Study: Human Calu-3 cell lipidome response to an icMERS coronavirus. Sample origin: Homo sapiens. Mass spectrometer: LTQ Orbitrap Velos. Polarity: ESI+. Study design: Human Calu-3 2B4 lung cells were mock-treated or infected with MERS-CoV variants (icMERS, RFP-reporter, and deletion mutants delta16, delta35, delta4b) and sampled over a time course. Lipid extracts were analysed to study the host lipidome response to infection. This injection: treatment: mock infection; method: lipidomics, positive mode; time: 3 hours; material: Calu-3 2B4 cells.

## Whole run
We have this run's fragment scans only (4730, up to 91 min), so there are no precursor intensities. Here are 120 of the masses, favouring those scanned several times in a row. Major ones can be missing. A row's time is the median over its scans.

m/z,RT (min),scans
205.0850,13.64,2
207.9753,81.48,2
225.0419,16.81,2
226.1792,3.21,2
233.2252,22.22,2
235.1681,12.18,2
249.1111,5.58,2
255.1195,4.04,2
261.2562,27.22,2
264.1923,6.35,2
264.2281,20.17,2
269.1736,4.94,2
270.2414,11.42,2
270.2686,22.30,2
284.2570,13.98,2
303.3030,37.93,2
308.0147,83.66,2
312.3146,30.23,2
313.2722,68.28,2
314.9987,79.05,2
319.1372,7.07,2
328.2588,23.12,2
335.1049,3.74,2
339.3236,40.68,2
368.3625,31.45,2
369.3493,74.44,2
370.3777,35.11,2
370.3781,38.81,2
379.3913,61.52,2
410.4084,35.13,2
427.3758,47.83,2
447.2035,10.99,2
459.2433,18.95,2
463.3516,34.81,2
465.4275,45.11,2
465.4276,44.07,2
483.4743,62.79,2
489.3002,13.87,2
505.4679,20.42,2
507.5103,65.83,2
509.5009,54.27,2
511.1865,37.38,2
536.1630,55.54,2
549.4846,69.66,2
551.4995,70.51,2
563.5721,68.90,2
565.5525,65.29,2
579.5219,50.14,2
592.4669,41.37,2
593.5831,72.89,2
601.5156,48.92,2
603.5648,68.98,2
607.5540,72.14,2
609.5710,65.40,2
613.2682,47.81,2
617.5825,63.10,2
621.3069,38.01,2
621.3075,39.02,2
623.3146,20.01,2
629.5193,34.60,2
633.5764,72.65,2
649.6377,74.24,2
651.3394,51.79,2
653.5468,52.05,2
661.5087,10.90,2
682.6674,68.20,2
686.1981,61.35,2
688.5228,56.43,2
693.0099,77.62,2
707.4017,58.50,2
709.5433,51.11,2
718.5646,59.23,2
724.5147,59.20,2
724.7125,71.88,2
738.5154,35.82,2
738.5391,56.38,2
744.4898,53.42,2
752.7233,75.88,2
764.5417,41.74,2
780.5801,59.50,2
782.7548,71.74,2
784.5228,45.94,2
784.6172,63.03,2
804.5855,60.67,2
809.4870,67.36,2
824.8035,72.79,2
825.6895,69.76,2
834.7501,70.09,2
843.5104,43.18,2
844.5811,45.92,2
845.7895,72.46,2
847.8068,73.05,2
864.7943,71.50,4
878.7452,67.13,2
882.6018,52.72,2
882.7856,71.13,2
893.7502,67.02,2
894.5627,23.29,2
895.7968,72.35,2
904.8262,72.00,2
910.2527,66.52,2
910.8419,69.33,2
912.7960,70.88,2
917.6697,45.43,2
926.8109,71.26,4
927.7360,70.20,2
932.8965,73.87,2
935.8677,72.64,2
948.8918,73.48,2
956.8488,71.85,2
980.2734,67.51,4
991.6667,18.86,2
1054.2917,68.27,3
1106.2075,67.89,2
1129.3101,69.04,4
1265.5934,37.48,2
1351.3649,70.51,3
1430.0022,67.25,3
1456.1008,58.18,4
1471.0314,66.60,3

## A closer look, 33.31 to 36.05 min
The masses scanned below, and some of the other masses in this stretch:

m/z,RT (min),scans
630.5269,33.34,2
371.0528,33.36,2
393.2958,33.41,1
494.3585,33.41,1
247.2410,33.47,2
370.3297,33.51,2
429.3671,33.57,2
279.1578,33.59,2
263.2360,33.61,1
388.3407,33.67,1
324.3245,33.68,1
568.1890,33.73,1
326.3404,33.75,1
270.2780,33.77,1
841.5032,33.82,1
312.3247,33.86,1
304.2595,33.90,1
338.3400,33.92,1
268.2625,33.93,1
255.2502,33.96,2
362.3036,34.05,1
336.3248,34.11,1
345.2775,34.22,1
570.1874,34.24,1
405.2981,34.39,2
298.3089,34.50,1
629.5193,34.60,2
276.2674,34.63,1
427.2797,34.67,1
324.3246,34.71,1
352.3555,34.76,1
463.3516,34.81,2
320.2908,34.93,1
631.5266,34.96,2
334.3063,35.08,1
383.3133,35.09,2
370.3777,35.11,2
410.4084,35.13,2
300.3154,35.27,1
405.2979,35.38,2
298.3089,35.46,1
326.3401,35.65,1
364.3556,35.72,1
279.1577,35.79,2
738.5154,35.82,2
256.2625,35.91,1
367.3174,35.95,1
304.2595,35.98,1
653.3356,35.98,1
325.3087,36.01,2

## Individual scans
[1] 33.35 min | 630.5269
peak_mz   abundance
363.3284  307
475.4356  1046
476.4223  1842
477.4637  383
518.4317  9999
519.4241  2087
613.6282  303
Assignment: Reads as inorganic or metal-containing ion. A better scan would help confirm this. Confidence 0.78.

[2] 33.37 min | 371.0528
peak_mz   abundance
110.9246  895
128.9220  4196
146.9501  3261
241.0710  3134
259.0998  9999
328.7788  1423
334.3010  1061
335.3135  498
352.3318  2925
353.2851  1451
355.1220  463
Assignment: Reads as metal adduct ion. A better scan would help confirm this. Confidence 0.76.

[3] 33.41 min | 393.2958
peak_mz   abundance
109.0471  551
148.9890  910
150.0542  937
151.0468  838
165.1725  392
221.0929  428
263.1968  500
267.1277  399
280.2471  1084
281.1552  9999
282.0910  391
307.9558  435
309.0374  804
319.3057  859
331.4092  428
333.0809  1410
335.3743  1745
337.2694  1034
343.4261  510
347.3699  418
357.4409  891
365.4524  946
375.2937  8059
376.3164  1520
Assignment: Best ion formula, uncertain: C22H42NaO4+. Another ion of the same compound would help confirm this.

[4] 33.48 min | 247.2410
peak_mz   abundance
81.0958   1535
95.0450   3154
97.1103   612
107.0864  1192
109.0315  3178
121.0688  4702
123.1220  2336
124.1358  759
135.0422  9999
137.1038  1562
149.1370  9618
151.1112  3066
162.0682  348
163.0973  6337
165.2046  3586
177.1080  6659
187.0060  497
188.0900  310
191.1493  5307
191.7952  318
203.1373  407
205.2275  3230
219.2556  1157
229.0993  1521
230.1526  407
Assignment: Ion formula C18H31+; adduct and structure open. A better scan would help confirm this. Some main peaks are unassigned, so the spectrum may be mixed.

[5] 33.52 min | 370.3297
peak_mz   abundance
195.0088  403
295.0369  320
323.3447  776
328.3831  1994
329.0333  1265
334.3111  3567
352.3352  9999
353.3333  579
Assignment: Best ion formula, uncertain: C22H44NO3+. A better scan would help confirm this. Some main peaks are unassigned, so the spectrum may be mixed.

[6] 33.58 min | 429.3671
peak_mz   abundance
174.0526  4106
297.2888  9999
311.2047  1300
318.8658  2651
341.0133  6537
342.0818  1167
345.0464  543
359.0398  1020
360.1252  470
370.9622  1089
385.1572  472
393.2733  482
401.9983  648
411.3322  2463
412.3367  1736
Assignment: Reads as siloxane background ion. A better scan would help confirm this. Confidence 0.93.

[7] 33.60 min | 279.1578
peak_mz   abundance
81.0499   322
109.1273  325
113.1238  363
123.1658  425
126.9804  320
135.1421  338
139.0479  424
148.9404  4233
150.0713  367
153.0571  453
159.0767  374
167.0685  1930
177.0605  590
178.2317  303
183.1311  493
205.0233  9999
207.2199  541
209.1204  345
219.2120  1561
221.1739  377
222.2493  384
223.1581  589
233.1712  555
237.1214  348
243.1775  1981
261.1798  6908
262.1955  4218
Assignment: Ion formula C16H23O4+; adduct and structure open. A better scan would help confirm this. Some main peaks are unassigned, so the spectrum may be mixed.

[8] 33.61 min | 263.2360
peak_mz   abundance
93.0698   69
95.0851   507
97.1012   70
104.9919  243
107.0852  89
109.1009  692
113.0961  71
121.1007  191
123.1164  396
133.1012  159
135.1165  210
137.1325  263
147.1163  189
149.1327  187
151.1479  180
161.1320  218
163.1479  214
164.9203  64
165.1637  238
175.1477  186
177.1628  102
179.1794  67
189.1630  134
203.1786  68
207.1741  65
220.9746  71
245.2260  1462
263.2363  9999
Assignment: Likely the lipid FA 18:2 (C18H32O2, [M+H-H2O]+). Confidence 0.71.
Fragment ions: 93.0698 C7H9+ loss of C11H22O; 95.0851 C7H11+ loss of C11H20O; 97.1012 C7H13+ loss of C11H18O; 107.0852 C8H11+ loss of C10H20O; 109.1009 C8H13+ loss of C10H18O; 113.0961 C7H13O+ loss of C11H18; 121.1007 C9H13+ loss of C9H18O; 123.1164 C9H15+ loss of C9H16O; 133.1012 C10H13+ loss of C8H18O; 135.1165 C10H15+ loss of C8H16O; 137.1325 C10H17+ loss of C8H14O; 147.1163 C11H15+ loss of C7H16O; 149.1327 C11H17+ loss of C7H14O; 151.1479 C11H19+ loss of C7H12O; 161.1320 C12H17+ loss of C6H14O; 163.1479 C12H19+ loss of C6H12O; 165.1637 C12H21+ loss of C6H10O; 175.1477 C13H19+ loss of C5H12O; 177.1628 C13H21+ loss of C5H10O; 179.1794 C13H23+ loss of C5H8O; 189.1630 C14H21+ loss of C4H10O; 203.1786 C15H23+ loss of C3H8O; 207.1741 C14H23O+ loss of C4H8; 245.2260 C18H29+ loss of H2O; 263.2363 C18H31O+ precursor

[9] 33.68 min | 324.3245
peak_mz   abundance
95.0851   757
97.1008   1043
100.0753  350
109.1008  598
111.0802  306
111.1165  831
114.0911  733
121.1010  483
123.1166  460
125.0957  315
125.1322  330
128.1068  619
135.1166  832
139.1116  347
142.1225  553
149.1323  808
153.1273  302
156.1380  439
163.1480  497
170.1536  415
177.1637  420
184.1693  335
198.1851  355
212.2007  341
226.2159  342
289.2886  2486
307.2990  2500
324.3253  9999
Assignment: Likely formula C21H41NO ([M+H]+, ion C21H42NO+). Confidence 0.94. Likely class: Fatty Acyls.
Fragment ions: 95.0851 C7H11+; 97.1008 C7H13+; 100.0753 C5H10NO+; 109.1008 C8H13+; 111.0802 C7H11O+; 111.1165 C8H15+; 114.0911 C6H12NO+; 121.1010 C9H13+; 123.1166 C9H15+; 125.0957 C8H13O+ loss of C13H29N; 125.1322 C9H17+ loss of C12H25NO; 128.1068 C7H14NO+ loss of C14H28; 135.1166 C10H15+; 139.1116 C9H15O+ loss of C12H27N; 142.1225 C8H16NO+ loss of C13H26; 149.1323 C11H17+; 153.1273 C10H17O+ loss of C11H25N; 156.1380 C9H18NO+ loss of C12H24; 163.1480 C12H19+; 170.1536 C10H20NO+ loss of C11H22; 177.1637 C13H21+; 184.1693 C11H22NO+ loss of C10H20; 198.1851 C12H24NO+ loss of C9H18; 212.2007 C13H26NO+ loss of C8H16; 226.2159 C14H28NO+ loss of C7H14; 289.2886 C21H37+ loss of H2O + NH3; 307.2990 C21H39O+ loss of NH3; 324.3253 C21H42NO+ precursor

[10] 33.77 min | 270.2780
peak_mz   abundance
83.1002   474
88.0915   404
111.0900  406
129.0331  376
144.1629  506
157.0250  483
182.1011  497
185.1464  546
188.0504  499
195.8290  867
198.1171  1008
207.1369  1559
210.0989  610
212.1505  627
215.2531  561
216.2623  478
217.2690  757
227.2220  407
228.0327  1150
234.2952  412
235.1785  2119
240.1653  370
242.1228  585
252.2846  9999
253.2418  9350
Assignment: Best ion formula, uncertain: C17H36NO+. A better scan would help confirm this. Some main peaks are unassigned, so the spectrum may be mixed.

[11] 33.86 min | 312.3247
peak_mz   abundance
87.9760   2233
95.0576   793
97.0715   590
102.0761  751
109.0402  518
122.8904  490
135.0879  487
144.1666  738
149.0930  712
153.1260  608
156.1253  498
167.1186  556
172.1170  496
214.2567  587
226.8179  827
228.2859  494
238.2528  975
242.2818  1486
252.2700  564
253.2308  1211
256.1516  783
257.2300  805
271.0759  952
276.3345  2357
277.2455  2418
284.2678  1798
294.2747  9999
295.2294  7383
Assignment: Ion formula C20H42NO+; adduct and structure open. A better scan would help confirm this.

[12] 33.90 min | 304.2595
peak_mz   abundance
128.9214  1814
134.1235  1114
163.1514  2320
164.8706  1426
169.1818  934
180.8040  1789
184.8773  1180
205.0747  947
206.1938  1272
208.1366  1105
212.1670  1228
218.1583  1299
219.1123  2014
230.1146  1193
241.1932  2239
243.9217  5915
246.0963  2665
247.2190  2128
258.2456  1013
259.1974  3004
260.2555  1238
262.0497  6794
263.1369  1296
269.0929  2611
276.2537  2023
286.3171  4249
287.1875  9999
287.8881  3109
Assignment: Ion formula C18H35NNaO+; adduct and structure open. Another ion of the same compound would help confirm this. Some main peaks are unassigned, so the spectrum may be mixed.

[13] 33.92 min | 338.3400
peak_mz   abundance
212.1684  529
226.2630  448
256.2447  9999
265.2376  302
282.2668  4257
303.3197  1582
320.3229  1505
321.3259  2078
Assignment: Ion formula C22H44NO+; adduct and structure open. A better scan would help confirm this. Some main peaks are unassigned, so the spectrum may be mixed.

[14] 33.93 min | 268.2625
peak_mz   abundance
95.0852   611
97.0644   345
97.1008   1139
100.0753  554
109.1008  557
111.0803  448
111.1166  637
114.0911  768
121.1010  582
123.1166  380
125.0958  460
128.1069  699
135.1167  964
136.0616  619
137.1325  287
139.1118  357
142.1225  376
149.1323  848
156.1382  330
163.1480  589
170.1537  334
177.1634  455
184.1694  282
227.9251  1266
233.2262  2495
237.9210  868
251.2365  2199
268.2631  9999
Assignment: Likely the lipid FA 17:1 amide (C17H33NO, [M+H]+). Confidence 0.80.
Fragment ions: 95.0852 C7H11+ loss of C10H23NO; 97.0644 C6H9O+ loss of C11H25N; 97.1008 C7H13+ loss of C10H21NO; 100.0753 C5H10NO+ loss of C12H24; 109.1008 C8H13+ loss of C9H21NO; 111.0803 C7H11O+ loss of C10H23N; 111.1166 C8H15+ loss of C9H19NO; 114.0911 C6H12NO+ loss of C11H22; 121.1010 C9H13+; 123.1166 C9H15+ loss of C8H19NO; 125.0958 C8H13O+ loss of C9H21N; 128.1069 C7H14NO+ loss of C10H20; 135.1167 C10H15+; 137.1325 C10H17+ loss of C7H17NO; 139.1118 C9H15O+ loss of C8H19N; 142.1225 C8H16NO+ loss of C9H18; 156.1382 C9H18NO+ loss of C8H16; 170.1537 C10H20NO+ loss of C7H14; 184.1694 C11H22NO+ loss of C6H12; 233.2262 C17H29+ loss of H2O + NH3; 251.2365 C17H31O+ loss of NH3; 268.2631 C17H34NO+ precursor

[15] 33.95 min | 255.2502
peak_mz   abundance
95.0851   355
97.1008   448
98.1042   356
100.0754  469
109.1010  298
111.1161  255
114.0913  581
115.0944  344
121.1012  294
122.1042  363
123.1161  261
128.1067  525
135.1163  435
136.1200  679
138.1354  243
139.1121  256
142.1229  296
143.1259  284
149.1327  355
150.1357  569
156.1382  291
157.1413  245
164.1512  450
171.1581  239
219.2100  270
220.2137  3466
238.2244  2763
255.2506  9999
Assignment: Ion formula C16H32NO+; adduct and structure open. What was isolated is the M+1 isotope of that ion.

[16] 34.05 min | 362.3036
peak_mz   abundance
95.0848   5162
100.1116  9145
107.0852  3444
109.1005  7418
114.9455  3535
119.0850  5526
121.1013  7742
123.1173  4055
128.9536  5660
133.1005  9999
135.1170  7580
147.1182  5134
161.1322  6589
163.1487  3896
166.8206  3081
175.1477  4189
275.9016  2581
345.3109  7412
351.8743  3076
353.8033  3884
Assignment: Ion formula C23H40NO2+; adduct and structure open. Confidence 0.99.
Fragment ions: 95.0848 C7H11+; 100.1116 C6H14N+; 107.0852 C8H11+; 109.1005 C8H13+; 119.0850 C9H11+; 121.1013 C9H13+; 123.1173 C9H15+; 133.1005 C10H13+; 135.1170 C10H15+; 161.1322 C12H17+; 163.1487 C12H19+ loss of C11H21NO2; 175.1477 C13H19+ loss of C10H21NO2

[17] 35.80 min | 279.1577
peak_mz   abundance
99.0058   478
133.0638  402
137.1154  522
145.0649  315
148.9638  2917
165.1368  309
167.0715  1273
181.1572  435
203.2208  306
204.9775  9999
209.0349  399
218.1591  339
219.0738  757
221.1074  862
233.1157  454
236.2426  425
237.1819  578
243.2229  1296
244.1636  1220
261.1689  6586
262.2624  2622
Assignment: Ion formula C16H23O4+; adduct and structure open. A better scan would help confirm this. Some main peaks are unassigned, so the spectrum may be mixed.

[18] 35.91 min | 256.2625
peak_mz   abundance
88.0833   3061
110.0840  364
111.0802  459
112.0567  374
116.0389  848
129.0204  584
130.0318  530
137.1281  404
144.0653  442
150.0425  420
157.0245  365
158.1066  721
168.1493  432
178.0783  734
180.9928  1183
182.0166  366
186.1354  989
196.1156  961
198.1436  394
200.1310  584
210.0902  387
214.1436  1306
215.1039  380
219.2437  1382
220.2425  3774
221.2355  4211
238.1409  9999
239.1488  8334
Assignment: Best ion formula, uncertain: C16H34NO+. A better scan would help confirm this. Some main peaks are unassigned, so the spectrum may be mixed.

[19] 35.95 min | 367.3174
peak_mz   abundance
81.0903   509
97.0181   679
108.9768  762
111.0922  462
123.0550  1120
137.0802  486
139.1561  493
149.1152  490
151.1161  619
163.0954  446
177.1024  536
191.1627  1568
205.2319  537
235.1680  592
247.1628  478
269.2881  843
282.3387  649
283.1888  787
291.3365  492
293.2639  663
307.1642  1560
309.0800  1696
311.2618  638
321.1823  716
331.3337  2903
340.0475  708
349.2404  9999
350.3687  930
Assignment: Best ion formula, uncertain: C21H44NaO3+. Another ion of the same compound would help confirm this.

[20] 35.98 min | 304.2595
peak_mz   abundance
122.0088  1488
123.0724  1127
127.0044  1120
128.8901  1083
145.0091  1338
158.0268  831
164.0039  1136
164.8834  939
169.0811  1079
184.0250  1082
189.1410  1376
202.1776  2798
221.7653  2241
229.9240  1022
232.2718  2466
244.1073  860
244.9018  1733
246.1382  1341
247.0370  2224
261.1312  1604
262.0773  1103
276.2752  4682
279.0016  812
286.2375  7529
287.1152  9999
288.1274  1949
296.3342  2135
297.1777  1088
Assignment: Best ion formula, uncertain: C18H35NNaO+. Another ion of the same compound would help confirm this. Some main peaks are unassigned, so the spectrum may be mixed.

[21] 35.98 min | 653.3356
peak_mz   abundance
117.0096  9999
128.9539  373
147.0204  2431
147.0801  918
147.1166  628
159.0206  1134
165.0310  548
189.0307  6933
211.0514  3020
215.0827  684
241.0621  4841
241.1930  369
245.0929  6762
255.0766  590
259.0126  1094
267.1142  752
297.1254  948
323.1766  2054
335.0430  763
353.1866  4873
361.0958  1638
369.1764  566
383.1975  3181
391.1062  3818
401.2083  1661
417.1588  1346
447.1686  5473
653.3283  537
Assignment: Best ion formula, uncertain: C34H55O8P2+. Confidence 0.50.
Fragment ions: 147.0204 C5H8O3P+; 147.0801 C10H11O+; 147.1166 C11H15+; 159.0206 C6H8O3P+; 165.0310 C5H10O4P+; 189.0307 C7H10O4P+; 211.0514 C10H12O3P+; 215.0827 C10H16O3P+; 241.0621 C11H14O4P+; 245.0929 C11H18O4P+; 255.0766 C12H16O4P+; 259.0126 C6H13O7P2+; 267.1142 C14H20O3P+; 297.1254 C15H22O4P+; 323.1766 C18H28O3P+; 335.0430 C12H17O7P2+; 353.1866 C19H30O4P+; 361.0958 C15H23O6P2+; 383.1975 C20H32O5P+; 391.1062 C16H25O7P2+; 417.1588 C19H31O6P2+; 447.1686 C20H33O7P2+; 653.3283 C34H55O8P2+ precursor

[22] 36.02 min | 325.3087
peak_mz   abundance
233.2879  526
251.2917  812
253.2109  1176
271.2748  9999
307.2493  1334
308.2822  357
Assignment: Ion formula C21H41O2+; adduct and structure open. A better scan would help confirm this.

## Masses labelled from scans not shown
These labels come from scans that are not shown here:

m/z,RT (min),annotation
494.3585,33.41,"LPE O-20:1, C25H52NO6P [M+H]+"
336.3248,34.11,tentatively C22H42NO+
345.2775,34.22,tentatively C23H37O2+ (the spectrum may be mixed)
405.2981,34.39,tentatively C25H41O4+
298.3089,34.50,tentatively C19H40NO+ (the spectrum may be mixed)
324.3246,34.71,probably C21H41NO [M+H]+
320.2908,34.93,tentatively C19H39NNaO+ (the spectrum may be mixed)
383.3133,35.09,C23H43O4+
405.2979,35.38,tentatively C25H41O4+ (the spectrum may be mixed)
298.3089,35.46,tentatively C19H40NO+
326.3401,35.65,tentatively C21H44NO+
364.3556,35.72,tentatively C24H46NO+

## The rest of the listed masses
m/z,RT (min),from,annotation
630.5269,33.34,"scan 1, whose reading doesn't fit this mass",unknown
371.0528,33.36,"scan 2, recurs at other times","probably a metal adduct ion (perhaps background, or a peak's tail)"
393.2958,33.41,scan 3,tentatively C22H42NaO4+
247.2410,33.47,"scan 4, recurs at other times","probably C18H31+ (the spectrum may be mixed) (perhaps background, or a peak's tail)"
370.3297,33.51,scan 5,tentatively C22H44NO3+ (the spectrum may be mixed)
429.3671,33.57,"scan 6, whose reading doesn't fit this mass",unknown
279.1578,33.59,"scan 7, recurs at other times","probably C16H23O4+ (the spectrum may be mixed) (perhaps background, or a peak's tail)"
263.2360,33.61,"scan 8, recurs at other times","likely FA 18:2, C18H32O2 [M+H-H2O]+ (perhaps background, or a peak's tail)"
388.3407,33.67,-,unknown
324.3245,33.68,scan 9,probably C21H41NO [M+H]+
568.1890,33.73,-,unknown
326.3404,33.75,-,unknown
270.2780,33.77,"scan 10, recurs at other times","tentatively C17H36NO+ (the spectrum may be mixed) (perhaps background, or a peak's tail)"
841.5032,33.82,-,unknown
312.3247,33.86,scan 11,probably C20H42NO+
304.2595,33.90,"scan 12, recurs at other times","probably C18H35NNaO+ (the spectrum may be mixed) (perhaps background, or a peak's tail)"
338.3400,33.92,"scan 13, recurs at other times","probably C22H44NO+ (the spectrum may be mixed) (perhaps background, or a peak's tail)"
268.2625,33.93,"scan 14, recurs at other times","likely FA 17:1 amide, C17H33NO [M+H]+, usually a lab contaminant (perhaps background, or a peak's tail)"
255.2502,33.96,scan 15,perhaps an isotope peak of C16H32NO+
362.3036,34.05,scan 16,C23H40NO2+
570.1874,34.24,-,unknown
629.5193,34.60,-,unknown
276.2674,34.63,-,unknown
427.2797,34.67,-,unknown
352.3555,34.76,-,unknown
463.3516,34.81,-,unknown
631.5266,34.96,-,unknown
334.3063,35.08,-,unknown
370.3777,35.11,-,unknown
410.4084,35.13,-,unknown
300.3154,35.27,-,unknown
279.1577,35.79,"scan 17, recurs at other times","probably C16H23O4+ (the spectrum may be mixed) (perhaps background, or a peak's tail)"
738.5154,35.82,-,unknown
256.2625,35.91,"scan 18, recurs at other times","tentatively C16H34NO+ (the spectrum may be mixed) (perhaps background, or a peak's tail)"
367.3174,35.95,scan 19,tentatively C21H44NaO3+
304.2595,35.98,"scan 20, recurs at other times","tentatively C18H35NNaO+ (the spectrum may be mixed) (perhaps background, or a peak's tail)"
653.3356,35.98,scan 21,tentatively C34H55O8P2+
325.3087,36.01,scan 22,probably C21H41O2+